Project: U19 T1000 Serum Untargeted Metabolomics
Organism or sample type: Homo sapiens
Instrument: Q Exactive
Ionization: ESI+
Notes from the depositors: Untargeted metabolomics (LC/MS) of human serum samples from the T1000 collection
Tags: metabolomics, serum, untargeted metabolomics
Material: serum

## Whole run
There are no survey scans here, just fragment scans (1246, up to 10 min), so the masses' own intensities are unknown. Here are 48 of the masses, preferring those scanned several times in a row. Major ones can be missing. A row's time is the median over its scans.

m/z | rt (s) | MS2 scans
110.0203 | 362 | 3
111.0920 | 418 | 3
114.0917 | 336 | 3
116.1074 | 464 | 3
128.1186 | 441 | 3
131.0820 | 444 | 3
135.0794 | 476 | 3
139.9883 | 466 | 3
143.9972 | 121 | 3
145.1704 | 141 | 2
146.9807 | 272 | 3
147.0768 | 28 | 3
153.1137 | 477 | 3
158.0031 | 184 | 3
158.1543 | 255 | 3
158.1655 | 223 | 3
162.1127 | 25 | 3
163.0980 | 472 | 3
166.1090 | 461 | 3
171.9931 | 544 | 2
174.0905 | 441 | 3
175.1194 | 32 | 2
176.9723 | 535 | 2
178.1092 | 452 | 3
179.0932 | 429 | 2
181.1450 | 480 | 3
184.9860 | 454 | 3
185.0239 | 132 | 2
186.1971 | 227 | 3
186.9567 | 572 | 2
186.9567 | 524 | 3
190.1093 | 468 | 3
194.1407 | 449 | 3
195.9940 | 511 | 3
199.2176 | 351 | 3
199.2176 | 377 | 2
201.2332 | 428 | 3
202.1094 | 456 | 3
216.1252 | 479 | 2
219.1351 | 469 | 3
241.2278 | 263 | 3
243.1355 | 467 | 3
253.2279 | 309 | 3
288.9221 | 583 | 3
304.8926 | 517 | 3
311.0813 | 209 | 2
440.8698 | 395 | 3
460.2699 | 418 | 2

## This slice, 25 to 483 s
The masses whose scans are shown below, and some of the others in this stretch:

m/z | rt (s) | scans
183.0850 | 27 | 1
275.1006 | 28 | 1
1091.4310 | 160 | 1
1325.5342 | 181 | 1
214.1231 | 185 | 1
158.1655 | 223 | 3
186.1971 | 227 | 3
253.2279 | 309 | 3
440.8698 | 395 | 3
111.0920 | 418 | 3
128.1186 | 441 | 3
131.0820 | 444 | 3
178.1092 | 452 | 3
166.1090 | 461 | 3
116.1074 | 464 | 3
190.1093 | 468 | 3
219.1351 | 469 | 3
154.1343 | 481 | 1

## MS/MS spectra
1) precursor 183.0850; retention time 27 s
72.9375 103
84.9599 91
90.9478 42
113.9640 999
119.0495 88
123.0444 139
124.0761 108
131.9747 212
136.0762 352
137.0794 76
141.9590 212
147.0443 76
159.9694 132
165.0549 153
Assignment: The ion is C9H12NO3+. What was isolated is the M+1 isotope of that ion.

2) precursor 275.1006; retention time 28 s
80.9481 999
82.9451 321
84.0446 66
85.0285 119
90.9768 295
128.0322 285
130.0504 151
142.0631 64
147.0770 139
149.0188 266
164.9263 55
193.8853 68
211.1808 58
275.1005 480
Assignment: The ion is C12H16N2NaO4+. Another ion of the same compound would help confirm this. Much of the strong signal is not assigned to this ion.

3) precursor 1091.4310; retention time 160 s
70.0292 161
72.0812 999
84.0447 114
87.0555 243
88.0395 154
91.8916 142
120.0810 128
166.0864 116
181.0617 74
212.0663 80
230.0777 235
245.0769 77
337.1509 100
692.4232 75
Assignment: Small ions: 120.0810 C8H10N+, 88.0395 C3H6NO2+, 87.0555 C3H7N2O+, 72.0812 C4H10N+, 70.0292 C3H4NO+.

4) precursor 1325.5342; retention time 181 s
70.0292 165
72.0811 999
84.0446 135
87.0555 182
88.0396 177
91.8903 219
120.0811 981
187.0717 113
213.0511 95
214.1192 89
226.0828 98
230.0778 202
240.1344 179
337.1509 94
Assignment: Small ions: 120.0811 C8H10N+, 88.0396 C3H6NO2+, 87.0555 C3H7N2O+, 72.0811 C4H10N+, 70.0292 C3H4NO+. Often a marker: 120.0811 (phenylalanine immonium); isomers are possible.

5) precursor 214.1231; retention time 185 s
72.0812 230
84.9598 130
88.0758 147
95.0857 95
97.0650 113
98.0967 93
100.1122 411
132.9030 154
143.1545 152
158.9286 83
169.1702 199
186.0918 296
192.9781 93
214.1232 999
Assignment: Losses from the precursor: C2H4 to 186.0918. Assigned ions: 186.0918 C12H12NO+, 97.0650 C6H9O+, 88.0758 C4H10NO+, 72.0812 C4H10N+. The ion is C14H16NO+.

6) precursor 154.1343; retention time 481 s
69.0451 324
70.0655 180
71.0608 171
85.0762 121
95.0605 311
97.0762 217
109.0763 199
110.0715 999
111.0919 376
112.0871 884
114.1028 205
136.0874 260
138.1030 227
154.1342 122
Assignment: Losses from the precursor: C3H6 to 112.0871, C2H7N to 109.0763, C3H9N to 95.0605. Likely formula C8H15N3 ([M+H]+, ion C8H16N3+).

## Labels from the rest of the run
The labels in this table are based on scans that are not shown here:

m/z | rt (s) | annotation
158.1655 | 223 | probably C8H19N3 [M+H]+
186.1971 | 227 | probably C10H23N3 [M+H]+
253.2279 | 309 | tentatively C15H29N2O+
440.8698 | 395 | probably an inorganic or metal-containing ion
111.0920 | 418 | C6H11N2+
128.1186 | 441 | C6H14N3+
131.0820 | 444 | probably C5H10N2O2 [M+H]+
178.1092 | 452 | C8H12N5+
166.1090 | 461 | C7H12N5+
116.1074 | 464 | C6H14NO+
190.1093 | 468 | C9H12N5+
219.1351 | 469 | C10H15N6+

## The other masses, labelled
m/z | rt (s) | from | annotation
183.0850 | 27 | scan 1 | perhaps an isotope peak of C9H12NO3+
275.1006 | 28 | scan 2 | probably C12H16N2NaO4+ (the spectrum may be mixed)
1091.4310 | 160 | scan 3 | no label
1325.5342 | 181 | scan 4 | no label
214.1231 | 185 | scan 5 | probably C14H16NO+
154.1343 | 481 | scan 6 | probably C8H15N3 [M+H]+